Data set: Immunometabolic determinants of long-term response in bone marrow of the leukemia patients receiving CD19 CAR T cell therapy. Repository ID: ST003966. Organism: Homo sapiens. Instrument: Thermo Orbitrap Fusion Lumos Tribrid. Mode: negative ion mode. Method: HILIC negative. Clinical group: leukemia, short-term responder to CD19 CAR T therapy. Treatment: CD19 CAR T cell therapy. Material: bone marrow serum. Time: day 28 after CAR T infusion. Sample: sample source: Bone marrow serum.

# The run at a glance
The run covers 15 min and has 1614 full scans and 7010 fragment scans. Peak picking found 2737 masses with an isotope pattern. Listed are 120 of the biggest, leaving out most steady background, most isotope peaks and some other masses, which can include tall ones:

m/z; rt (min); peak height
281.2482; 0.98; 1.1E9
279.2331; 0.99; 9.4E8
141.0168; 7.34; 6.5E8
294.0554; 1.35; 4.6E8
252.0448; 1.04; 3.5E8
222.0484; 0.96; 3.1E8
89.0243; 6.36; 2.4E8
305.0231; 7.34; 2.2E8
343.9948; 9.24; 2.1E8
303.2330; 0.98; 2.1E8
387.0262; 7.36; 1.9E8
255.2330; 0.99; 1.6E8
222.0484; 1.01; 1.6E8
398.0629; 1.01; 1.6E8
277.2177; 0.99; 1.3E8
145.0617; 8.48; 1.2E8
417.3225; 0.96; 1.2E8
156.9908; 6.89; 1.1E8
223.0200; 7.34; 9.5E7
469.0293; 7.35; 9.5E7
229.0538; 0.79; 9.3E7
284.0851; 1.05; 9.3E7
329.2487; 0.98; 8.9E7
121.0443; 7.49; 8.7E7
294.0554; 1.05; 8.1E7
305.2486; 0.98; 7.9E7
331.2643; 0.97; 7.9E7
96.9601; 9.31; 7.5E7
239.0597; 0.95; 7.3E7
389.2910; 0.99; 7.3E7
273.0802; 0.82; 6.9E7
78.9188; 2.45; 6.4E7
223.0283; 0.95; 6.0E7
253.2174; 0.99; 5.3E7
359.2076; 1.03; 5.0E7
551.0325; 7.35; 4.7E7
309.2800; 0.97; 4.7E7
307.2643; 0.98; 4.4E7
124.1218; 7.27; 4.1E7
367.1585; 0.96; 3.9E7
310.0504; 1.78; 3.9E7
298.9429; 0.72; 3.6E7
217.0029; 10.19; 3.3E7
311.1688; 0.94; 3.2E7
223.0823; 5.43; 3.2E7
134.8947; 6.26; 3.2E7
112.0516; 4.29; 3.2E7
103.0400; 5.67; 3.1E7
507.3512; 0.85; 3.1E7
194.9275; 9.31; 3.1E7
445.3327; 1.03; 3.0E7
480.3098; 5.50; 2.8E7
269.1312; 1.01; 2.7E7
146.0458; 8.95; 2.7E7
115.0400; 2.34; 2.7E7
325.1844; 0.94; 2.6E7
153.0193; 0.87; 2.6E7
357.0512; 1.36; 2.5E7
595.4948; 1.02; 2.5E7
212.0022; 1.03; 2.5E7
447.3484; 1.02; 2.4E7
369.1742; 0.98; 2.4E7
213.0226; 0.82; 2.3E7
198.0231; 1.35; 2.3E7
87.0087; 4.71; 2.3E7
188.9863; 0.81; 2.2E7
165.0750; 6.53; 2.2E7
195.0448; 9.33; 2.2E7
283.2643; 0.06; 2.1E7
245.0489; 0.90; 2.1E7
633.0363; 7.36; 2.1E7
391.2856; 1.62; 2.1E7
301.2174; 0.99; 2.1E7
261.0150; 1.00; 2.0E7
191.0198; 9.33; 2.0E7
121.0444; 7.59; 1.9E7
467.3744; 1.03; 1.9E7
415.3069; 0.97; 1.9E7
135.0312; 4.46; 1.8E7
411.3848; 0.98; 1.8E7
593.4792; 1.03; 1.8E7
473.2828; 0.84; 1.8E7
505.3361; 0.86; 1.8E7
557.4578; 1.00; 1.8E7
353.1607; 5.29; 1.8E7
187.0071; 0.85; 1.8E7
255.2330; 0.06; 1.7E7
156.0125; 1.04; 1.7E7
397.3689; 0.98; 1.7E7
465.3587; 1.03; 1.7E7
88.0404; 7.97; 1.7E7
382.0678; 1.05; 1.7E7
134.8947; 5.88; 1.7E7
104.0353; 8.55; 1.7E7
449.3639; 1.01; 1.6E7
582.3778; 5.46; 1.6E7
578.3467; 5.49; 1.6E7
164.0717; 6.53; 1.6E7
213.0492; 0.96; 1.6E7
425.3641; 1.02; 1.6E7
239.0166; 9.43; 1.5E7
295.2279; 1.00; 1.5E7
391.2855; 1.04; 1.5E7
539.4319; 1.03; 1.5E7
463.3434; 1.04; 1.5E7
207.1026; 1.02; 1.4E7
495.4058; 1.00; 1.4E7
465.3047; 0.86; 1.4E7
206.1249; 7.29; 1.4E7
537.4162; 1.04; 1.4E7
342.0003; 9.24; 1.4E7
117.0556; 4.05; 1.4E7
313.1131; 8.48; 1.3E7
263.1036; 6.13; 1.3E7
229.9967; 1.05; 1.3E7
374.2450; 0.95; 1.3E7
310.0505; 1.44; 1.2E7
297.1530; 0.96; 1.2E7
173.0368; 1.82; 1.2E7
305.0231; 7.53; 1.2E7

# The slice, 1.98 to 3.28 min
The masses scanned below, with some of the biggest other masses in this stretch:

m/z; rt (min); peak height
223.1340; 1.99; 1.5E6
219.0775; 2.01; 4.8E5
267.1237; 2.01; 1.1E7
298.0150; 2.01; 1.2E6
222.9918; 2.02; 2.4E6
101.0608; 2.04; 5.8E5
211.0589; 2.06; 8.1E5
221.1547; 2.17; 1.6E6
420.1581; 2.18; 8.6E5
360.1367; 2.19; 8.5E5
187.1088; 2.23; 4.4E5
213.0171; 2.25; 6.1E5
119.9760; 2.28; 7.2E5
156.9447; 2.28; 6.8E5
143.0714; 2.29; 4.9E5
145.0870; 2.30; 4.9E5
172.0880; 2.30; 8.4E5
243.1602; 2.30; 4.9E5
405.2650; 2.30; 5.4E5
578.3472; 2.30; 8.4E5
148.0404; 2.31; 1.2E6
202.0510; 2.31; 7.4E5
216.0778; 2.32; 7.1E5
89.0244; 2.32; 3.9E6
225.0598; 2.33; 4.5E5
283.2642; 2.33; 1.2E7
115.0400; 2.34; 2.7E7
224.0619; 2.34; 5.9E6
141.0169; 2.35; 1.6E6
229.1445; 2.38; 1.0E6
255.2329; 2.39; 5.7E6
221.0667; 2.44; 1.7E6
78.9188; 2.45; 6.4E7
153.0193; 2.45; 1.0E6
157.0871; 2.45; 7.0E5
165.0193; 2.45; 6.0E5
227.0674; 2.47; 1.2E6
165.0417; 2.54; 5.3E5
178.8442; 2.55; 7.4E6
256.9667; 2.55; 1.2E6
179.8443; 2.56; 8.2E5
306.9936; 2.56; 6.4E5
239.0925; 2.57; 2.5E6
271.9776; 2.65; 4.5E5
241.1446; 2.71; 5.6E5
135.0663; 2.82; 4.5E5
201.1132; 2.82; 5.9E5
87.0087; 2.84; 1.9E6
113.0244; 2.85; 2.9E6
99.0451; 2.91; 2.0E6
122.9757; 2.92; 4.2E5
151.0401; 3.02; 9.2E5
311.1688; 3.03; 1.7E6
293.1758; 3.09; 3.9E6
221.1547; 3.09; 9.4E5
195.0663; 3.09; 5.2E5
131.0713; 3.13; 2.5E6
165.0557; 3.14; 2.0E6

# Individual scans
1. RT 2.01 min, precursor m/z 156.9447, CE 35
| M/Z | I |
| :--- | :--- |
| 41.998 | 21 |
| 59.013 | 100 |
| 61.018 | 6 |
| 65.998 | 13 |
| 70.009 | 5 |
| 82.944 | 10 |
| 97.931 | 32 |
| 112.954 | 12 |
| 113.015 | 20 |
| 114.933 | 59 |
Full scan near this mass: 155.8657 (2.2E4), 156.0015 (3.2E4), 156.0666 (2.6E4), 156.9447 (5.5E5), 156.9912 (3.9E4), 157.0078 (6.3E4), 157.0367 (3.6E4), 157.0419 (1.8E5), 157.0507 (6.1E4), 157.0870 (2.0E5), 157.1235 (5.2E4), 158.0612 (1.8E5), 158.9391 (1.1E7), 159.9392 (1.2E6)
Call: Likely nickel adduct ion: NiC5H2NNa-. The spectrum may be mixed.

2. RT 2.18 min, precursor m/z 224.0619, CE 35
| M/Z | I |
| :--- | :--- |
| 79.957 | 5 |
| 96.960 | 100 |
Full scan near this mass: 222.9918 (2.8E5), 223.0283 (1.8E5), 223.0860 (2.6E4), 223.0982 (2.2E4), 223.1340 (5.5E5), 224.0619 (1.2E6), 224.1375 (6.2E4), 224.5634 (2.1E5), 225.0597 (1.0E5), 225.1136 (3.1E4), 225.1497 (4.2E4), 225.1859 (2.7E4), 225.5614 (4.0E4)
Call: Reads as multiply charged ion. Another ion of the same compound would help confirm this.

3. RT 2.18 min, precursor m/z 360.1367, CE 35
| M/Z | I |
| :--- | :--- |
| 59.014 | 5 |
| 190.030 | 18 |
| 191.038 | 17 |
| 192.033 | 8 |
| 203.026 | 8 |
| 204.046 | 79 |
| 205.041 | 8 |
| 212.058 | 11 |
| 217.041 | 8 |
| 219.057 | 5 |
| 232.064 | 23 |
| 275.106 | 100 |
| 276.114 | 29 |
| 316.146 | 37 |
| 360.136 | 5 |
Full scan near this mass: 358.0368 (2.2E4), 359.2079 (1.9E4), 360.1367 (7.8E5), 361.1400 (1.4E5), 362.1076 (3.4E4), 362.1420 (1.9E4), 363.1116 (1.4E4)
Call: Tentatively Levofloxacin, CC1COc2c(N3CCN(C)CC3)c(F)cc3c(=O)c(C(=O)O)cn1c23 (C18H20FN3O4, [M-H]-).
Assigned peaks:
59.014: C2H3O2-
190.030: C10H5FNO2-
191.038: C10H6FNO2-•
204.046: C11H7FNO2-
205.041: C10H6FN2O2-
212.058: C12H8N2O2-•
217.041: C11H6FN2O2-
219.057: C11H8FN2O2-
232.064: C12H9FN2O2-•
275.106: C14H14FN3O2-•
276.114: C14H15FN3O2-
316.146: C17H19FN3O2-
360.136: precursor
Ranked candidates for C18H20FN3O4 [M-H]-:
Levofloxacin, CC1COc2c(N3CCN(C)CC3)c(F)cc3c(=O)c(C(=O)O)cn1c23 (0.64)
CC1CN(c2c(F)cc3c(=O)c(C(=O)O)cn(C4CC4)c3c2O)CCN1 (0.07)
CC1CN(c2c(F)cc3c(=O)c(C(=O)O)cn4c3c2OCC4C)CCN1 (0.06)
none of these (0.23)

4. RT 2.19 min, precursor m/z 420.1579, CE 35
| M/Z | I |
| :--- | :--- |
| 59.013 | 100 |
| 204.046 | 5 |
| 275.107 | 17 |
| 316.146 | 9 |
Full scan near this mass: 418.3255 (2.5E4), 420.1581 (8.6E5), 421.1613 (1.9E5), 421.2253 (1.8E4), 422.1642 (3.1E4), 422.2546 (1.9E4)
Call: Appears at about the same time as scan 3, and the two masses fit one molecule, C18H20FN3O4, as [M-H]- there and [M+CH3COO]- here. Tentatively Levofloxacin, CC1COc2c(N3CCN(C)CC3)c(F)cc3c(=O)c(C(=O)O)cn1c23 (C18H20FN3O4, [M+CH3COO]-).
Assigned peaks:
59.013: C2H3O2-
204.046: C11H7FNO2-
Ranked candidates for C18H20FN3O4 [M+CH3COO]-:
Levofloxacin, CC1COc2c(N3CCN(C)CC3)c(F)cc3c(=O)c(C(=O)O)cn1c23 (0.56)
CC1CN(c2c(F)cc3c(=O)c(C(=O)O)cn(C4CC4)c3c2O)CCN1 (0.09)
CC1CN(c2cc3c(c(O)c2F)c(=O)c(C(=O)O)cn3C2CC2)CCN1 (0.06)
CC1CN(c2c(F)cc3c(=O)c(C(=O)O)cn4c3c2OCC4C)CCN1 (0.05)
none of these (0.24)

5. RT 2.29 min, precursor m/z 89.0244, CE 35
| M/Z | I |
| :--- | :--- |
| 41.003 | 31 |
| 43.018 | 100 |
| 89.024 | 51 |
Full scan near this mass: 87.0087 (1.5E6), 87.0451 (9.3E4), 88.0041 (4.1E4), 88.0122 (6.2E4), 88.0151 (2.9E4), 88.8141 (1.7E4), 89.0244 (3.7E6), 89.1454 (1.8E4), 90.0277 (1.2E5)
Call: The ion is C3H5O3-.
Assigned peaks:
41.003: C2HO-
43.018: C2H3O-
89.024: precursor

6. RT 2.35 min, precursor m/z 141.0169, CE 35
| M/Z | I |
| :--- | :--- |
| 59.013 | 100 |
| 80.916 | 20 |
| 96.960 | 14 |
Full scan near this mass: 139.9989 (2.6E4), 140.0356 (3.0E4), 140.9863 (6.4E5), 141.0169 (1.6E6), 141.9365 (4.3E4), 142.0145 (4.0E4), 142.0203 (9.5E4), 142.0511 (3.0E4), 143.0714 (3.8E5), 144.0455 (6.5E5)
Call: The ion is C4H6NaO4-. Another ion of the same compound would help confirm this.
Assigned peaks:
59.013: C2H3O2-

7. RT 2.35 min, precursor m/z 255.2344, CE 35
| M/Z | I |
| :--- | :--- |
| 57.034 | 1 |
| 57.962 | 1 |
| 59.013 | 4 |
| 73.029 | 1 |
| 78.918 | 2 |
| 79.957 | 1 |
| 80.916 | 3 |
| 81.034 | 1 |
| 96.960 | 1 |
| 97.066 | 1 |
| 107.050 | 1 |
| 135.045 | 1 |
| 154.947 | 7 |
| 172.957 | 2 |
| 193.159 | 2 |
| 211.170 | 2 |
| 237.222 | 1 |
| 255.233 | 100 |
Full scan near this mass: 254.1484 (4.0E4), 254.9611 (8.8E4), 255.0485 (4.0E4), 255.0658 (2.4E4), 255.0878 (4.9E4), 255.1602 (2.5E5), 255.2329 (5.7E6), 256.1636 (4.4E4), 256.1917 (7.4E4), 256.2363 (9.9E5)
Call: Fragments with one fitting formula: 97.066 C6H9O-, 73.029 C3H5O2-, 59.013 C2H3O2-, 57.034 C3H5O-. No confident formula. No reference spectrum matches.

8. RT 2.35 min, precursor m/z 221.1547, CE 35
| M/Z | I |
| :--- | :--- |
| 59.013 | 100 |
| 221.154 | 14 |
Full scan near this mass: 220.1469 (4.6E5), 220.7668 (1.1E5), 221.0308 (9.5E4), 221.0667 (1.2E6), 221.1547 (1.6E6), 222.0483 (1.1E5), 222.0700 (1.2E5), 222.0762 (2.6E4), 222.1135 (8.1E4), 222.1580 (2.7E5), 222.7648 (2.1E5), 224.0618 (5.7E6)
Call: C14H21O2-; most likely C14H22O2 as [M-H]-. No structure assigned.
Assigned peaks:
59.013: C2H3O2-
221.154: precursor

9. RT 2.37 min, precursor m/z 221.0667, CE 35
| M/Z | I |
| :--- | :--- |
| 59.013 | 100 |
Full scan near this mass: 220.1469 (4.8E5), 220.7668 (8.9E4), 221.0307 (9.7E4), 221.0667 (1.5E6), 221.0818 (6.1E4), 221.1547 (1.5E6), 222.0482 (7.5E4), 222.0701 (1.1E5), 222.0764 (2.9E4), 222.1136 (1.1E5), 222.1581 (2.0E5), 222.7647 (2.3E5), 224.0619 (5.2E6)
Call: The ion is C8H13O7-.
Assigned peaks:
59.013: C2H3O2-
Ranked candidates for C7H12O5 [M+HCOO]-:
Glyceryl diacetate, CC(=O)OCC(CO)OC(C)=O (0.25)
[(2R,3S)-1,2-dihydroxy-5-oxopentan-3-yl] acetate, CC(=O)OC(CC=O)C(O)CO (0.03)
none of these (0.72)

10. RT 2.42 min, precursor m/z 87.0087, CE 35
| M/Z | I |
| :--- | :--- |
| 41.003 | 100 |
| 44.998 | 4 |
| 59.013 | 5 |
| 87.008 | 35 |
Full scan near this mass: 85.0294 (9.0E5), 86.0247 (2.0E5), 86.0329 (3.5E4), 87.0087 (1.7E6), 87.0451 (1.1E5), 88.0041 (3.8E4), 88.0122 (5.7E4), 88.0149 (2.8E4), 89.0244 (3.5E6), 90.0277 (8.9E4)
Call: The ion is C3H3O3-.
Assigned peaks:
41.003: C2HO-
44.998: CHO2-
59.013: C2H3O2-
87.008: precursor

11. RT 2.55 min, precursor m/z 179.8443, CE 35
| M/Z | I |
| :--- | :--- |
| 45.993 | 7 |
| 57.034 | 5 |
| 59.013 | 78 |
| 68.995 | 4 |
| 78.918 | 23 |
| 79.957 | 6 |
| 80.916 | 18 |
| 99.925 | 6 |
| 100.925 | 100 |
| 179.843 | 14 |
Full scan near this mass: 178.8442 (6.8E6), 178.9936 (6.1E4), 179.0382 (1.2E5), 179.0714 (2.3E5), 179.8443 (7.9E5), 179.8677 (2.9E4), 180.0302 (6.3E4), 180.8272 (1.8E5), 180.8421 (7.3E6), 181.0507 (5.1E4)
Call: No confident formula. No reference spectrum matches.

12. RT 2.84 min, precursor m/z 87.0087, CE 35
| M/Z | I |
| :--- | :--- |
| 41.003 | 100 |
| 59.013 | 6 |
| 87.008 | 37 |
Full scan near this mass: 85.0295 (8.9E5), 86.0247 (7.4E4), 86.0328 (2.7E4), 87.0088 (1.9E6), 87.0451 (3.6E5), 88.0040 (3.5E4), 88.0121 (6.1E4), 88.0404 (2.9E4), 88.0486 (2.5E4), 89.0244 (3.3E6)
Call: The ion is C3H3O3-. Possibly formed in the source.
Assigned peaks:
41.003: C2HO-
59.013: C2H3O2-
87.008: precursor

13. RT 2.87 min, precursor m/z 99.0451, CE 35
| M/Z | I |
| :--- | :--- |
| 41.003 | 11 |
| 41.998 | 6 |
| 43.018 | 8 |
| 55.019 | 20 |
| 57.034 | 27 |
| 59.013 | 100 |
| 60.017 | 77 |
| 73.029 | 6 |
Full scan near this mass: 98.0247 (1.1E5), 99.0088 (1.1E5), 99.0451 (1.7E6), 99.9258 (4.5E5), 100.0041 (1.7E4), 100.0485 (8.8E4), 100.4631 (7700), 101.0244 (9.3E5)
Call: C5H7O2-; most likely C5H8O2 as [M-H]-. No structure assigned.
Assigned peaks:
41.003: C2HO-
43.018: C2H3O-
55.019: C3H3O-
57.034: C3H5O-
59.013: C2H3O2-
73.029: C3H5O2-
Ranked candidates for C5H8O2 [M-H]-:
Methyl methacrylate, C=C(C)C(=O)OC (0.16)
Allyl acetate, C=CCOC(C)=O (0.09)
CCC(=O)C(C)=O (0.08)
Isopropenyl acetate, C=C(C)OC(C)=O (0.05)
Gamma-Valerolactone, CC1CCC(=O)O1 (0.04)
none of these (0.58)

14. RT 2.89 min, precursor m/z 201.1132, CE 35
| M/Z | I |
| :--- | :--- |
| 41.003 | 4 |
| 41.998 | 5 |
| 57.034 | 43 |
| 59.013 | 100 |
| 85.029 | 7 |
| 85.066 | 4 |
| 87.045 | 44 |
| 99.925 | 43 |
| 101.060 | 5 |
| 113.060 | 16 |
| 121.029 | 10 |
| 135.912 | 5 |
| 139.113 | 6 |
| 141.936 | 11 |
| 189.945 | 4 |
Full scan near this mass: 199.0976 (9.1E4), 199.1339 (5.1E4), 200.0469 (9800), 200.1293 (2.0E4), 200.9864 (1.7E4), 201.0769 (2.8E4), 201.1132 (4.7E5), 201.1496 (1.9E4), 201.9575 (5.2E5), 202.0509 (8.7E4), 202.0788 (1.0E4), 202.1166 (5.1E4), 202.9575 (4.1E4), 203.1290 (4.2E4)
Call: C10H17O4-; most likely C10H18O4 as [M-H]-. No structure assigned.
Assigned peaks:
41.003: C2HO-
57.034: C3H5O-
59.013: C2H3O2-
85.029: C4H5O2-
85.066: C5H9O-
87.045: C4H7O2-
101.060: C5H9O2-
113.060: C6H9O2-
121.029: C7H5O2-
139.113: C9H15O-

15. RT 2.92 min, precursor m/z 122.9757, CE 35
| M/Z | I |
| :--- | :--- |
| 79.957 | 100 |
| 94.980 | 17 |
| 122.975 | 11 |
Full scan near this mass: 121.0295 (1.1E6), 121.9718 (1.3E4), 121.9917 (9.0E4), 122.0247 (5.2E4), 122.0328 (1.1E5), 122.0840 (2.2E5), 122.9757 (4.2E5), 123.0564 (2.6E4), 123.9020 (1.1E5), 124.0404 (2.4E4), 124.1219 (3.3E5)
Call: C2H3O4S-; most likely C2H4O4S as [M-H]-. No structure assigned.
Assigned peaks:
94.980: CH3O3S-
122.975: precursor
Ranked candidates for C2H4O4S [M-H]-:
Sulfoacetaldehyde, O=CCS(=O)(=O)O (0.48)
oxirane-2-sulfonic acid, O=S(=O)(O)C1CO1 (0.04)
none of these (0.48)

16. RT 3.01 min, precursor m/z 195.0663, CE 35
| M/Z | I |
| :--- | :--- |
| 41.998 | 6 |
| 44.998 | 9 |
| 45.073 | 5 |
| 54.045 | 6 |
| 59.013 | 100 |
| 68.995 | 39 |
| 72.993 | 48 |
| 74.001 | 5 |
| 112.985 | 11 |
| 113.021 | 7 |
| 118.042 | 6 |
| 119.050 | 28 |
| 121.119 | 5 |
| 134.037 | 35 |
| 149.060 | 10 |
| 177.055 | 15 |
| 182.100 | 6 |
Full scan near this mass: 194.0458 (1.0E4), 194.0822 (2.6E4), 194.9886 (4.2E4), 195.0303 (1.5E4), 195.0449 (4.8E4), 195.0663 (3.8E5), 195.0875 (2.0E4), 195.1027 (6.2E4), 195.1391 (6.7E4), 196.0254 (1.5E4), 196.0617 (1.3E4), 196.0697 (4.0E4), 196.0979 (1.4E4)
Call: The ion is C10H11O4-.
Assigned peaks:
44.998: CHO2-
59.013: C2H3O2-
72.993: C2HO3-
119.050: C8H7O-
134.037: C8H6O2-•
149.060: C9H9O2-
177.055: C10H9O3-

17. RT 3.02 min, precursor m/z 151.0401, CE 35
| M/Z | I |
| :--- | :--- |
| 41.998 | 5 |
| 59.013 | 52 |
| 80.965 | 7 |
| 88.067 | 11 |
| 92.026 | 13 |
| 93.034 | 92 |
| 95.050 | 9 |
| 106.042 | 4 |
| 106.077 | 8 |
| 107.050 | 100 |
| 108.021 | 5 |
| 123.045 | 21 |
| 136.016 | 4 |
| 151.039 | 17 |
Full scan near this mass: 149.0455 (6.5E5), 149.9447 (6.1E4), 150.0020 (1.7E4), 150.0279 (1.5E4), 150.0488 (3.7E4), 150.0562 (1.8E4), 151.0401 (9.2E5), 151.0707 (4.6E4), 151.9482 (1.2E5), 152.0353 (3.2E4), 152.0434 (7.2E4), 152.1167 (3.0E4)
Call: Tentatively Phenoxyacetic acid, O=C(O)COc1ccccc1 (C8H8O3, [M-H]-).
Assigned peaks:
59.013: C2H3O2-
92.026: C6H4O-•
93.034: C6H5O-
95.050: C6H7O-
107.050: C7H7O-
123.045: C7H7O2-
151.039: precursor
Ranked candidates for C8H8O3 [M-H]-:
Phenoxyacetic acid, O=C(O)COc1ccccc1 (0.66)
2,4'-dihydroxyacetophenone, O=C(CO)c1ccc(O)cc1 (0.04)
none of these (0.30)

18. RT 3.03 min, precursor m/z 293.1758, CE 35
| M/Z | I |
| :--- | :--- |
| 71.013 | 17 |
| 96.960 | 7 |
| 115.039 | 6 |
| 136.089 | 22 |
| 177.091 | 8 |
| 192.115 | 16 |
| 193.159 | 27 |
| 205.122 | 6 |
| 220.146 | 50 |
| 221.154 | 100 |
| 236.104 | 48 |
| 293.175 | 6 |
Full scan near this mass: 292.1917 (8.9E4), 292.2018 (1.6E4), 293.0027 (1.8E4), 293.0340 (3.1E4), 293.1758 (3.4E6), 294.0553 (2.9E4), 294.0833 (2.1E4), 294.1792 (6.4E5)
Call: The ion is C17H25O4-. Class: Prenol lipids.
Assigned peaks:
71.013: C3H3O2-
115.039: C5H7O3-
136.089: C9H12O-•
177.091: C11H13O2-
192.115: C12H16O2-•
193.159: C13H21O-
205.122: C13H17O2-
220.146: C14H20O2-•
221.154: C14H21O2-
236.104: C13H16O4-•
293.175: precursor

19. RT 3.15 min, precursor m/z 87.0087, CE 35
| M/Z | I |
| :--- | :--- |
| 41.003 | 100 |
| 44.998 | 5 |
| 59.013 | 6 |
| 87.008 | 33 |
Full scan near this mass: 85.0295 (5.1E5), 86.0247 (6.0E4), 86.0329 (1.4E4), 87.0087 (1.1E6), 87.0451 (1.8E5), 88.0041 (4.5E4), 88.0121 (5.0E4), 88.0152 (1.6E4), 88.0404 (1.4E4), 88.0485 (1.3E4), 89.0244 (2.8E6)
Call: The ion is C3H3O3-. Possibly formed in the source.
Assigned peaks:
41.003: C2HO-
44.998: CHO2-
59.013: C2H3O2-
87.008: precursor

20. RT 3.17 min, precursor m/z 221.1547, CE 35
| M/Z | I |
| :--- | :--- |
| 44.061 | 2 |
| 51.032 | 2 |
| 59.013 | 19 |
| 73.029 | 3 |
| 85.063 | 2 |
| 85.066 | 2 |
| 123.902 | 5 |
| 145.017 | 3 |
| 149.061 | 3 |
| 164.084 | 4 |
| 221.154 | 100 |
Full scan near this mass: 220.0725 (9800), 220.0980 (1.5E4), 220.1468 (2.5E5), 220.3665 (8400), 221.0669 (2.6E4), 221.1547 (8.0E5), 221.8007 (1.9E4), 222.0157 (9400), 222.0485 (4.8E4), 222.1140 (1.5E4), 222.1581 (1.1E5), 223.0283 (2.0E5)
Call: C14H21O2-; most likely C14H22O2 as [M-H]-. No structure assigned.
Assigned peaks:
59.013: C2H3O2-
73.029: C3H5O2-
85.066: C5H9O-
149.061: C9H9O2-
164.084: C10H12O2-•
221.154: precursor
Ranked candidates for C14H22O2 [M-H]-:
2,5-Di-tert-butylhydroquinone, CC(C)(C)c1cc(O)c(C(C)(C)C)cc1O (0.41)
2,6-Di-tert-butylhydroquinone, CC(C)(C)c1cc(O)cc(C(C)(C)C)c1O (0.28)
3,5-ditert-butylbenzene-1,2-diol, CC(C)(C)c1cc(O)c(O)c(C(C)(C)C)c1 (0.03)
none of these (0.28)

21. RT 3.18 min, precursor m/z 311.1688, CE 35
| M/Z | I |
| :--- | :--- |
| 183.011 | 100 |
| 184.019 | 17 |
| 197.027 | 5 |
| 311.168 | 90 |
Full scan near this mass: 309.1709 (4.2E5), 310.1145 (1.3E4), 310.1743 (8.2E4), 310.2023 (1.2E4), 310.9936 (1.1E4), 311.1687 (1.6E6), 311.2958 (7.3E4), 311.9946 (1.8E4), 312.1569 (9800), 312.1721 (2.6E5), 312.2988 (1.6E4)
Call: C17H27O3S-; most likely C17H28O3S as [M-H]-. No structure assigned.
Assigned peaks:
183.011: C8H7O3S-
184.019: C8H8O3S-•
197.027: C9H9O3S-
311.168: precursor
Ranked candidates for C17H28O3S [M-H]-:
4-undecan-3-ylbenzenesulfonic acid, CCCCCCCCC(CC)c1ccc(S(=O)(=O)O)cc1 (0.13)
4-undecan-6-ylbenzenesulfonic acid, CCCCCC(CCCCC)c1ccc(S(=O)(=O)O)cc1 (0.11)
C11-LAS, CCCCCCC(CCCC)c1ccc(S(=O)(=O)O)cc1 (0.07)
4-undecan-2-ylbenzenesulfonic acid, CCCCCCCCCC(C)c1ccc(S(=O)(=O)O)cc1 (0.07)
none of these (0.62)

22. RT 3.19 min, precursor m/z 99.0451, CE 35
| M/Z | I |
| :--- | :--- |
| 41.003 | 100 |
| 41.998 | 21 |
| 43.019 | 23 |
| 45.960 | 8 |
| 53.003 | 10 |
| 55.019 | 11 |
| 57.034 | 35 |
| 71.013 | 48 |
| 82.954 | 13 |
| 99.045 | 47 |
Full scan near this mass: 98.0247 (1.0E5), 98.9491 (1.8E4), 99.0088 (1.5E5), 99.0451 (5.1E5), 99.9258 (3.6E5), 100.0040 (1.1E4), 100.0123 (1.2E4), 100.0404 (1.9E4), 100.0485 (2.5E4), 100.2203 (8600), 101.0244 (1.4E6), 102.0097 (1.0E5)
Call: C5H7O2-; most likely C5H8O2 as [M-H]-. No structure assigned.
Assigned peaks:
41.003: C2HO-
43.019: C2H3O-
53.003: C3HO-
55.019: C3H3O-
57.034: C3H5O-
71.013: C3H3O2-
99.045: precursor
Ranked candidates for C5H8O2 [M-H]-:
4-hydroxy-3-penten-2-one, CC(=O)C=C(C)O (0.46)
Cyclobutanecarboxylic acid, O=C(O)C1CCC1 (0.08)
Allyl acetate, C=CCOC(C)=O (0.05)
none of these (0.41)

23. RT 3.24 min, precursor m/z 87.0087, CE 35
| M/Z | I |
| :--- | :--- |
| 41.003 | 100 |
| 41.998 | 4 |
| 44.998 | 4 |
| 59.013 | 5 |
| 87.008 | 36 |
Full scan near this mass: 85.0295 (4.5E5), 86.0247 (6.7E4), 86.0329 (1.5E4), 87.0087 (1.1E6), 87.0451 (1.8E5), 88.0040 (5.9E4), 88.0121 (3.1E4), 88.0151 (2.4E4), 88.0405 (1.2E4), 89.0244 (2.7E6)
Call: The ion is C3H3O3-. Possibly formed in the source.
Assigned peaks:
41.003: C2HO-
44.998: CHO2-
59.013: C2H3O2-
87.008: precursor

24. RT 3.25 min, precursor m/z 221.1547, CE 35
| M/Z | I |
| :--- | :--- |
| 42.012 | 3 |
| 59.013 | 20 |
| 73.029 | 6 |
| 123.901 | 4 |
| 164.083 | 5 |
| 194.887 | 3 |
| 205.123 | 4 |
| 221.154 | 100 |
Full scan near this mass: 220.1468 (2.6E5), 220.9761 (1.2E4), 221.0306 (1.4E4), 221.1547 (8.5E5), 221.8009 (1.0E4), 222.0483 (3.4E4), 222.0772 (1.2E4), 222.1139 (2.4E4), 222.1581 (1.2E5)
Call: C14H21O2-; most likely C14H22O2 as [M-H]-. No structure assigned. Class: Benzene and substituted derivatives.
Assigned peaks:
59.013: C2H3O2-
73.029: C3H5O2-
164.083: C10H12O2-•
221.154: precursor
Ranked candidates for C14H22O2 [M-H]-:
2,5-Di-tert-butylhydroquinone, CC(C)(C)c1cc(O)c(C(C)(C)C)cc1O (0.41)
2,6-Di-tert-butylhydroquinone, CC(C)(C)c1cc(O)cc(C(C)(C)C)c1O (0.28)
3,5-ditert-butylbenzene-1,2-diol, CC(C)(C)c1cc(O)c(O)c(C(C)(C)C)c1 (0.03)
none of these (0.28)

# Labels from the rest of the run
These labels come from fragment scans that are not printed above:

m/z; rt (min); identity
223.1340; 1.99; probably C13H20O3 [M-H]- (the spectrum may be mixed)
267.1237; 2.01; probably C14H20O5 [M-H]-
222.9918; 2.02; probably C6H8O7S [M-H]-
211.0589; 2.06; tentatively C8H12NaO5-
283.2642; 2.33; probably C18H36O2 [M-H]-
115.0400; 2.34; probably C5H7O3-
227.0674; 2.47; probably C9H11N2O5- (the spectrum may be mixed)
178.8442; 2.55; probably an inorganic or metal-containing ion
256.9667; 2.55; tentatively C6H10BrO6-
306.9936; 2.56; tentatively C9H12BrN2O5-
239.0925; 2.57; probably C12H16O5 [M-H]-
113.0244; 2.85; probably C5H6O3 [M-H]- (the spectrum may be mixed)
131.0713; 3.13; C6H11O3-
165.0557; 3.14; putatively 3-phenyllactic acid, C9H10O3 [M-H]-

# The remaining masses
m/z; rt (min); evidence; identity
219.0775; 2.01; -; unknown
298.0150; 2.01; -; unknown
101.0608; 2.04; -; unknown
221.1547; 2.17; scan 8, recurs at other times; probably C14H22O2 [M-H]- (perhaps background, or a peak's tail)
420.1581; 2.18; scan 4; tentatively Levofloxacin, C18H20FN3O4 [M+CH3COO]-
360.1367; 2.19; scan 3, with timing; probably [M-H]- of the molecule that gives 420.1581 (tentatively Levofloxacin)
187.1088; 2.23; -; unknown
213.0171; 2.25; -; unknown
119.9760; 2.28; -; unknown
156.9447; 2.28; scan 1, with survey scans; probably an isotope peak of 154.9476
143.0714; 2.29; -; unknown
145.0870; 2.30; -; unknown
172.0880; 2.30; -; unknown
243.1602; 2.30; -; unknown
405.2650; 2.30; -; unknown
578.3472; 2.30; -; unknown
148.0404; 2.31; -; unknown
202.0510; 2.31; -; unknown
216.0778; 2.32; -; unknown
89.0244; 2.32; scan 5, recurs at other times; C3H5O3- (perhaps background, or a peak's tail)
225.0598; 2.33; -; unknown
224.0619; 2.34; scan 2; probably a multiply charged ion
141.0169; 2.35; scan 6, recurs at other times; probably C4H6NaO4- (perhaps background, or a peak's tail)
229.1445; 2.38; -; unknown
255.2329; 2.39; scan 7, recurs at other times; unknown (perhaps background, or a peak's tail)
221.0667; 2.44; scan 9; C8H13O7-
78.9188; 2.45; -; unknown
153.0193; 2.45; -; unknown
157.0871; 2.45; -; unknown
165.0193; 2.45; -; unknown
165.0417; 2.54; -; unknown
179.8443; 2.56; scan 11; unknown
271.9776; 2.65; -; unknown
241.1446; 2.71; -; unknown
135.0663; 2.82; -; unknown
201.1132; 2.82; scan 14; probably C10H18O4 [M-H]-
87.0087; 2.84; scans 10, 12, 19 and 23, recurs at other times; C3H3O3- (perhaps background, or a peak's tail)
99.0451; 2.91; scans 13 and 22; probably C5H8O2 [M-H]-
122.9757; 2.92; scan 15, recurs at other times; probably C2H4O4S [M-H]- (perhaps background, or a peak's tail)
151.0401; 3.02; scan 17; tentatively Phenoxyacetic acid, C8H8O3 [M-H]-
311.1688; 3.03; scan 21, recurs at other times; probably C17H28O3S [M-H]- (perhaps background, or a peak's tail)
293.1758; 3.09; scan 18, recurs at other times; C17H25O4- (perhaps background, or a peak's tail)
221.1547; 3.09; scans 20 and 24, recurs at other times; probably C14H22O2 [M-H]- (perhaps background, or a peak's tail)
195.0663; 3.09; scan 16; C10H11O4-

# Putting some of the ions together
- At 2.18 min, 2 masses probably come from one molecule, tentatively Levofloxacin (C18H20FN3O4): 420.1581 [M+CH3COO]- and 360.1367 [M-H]-.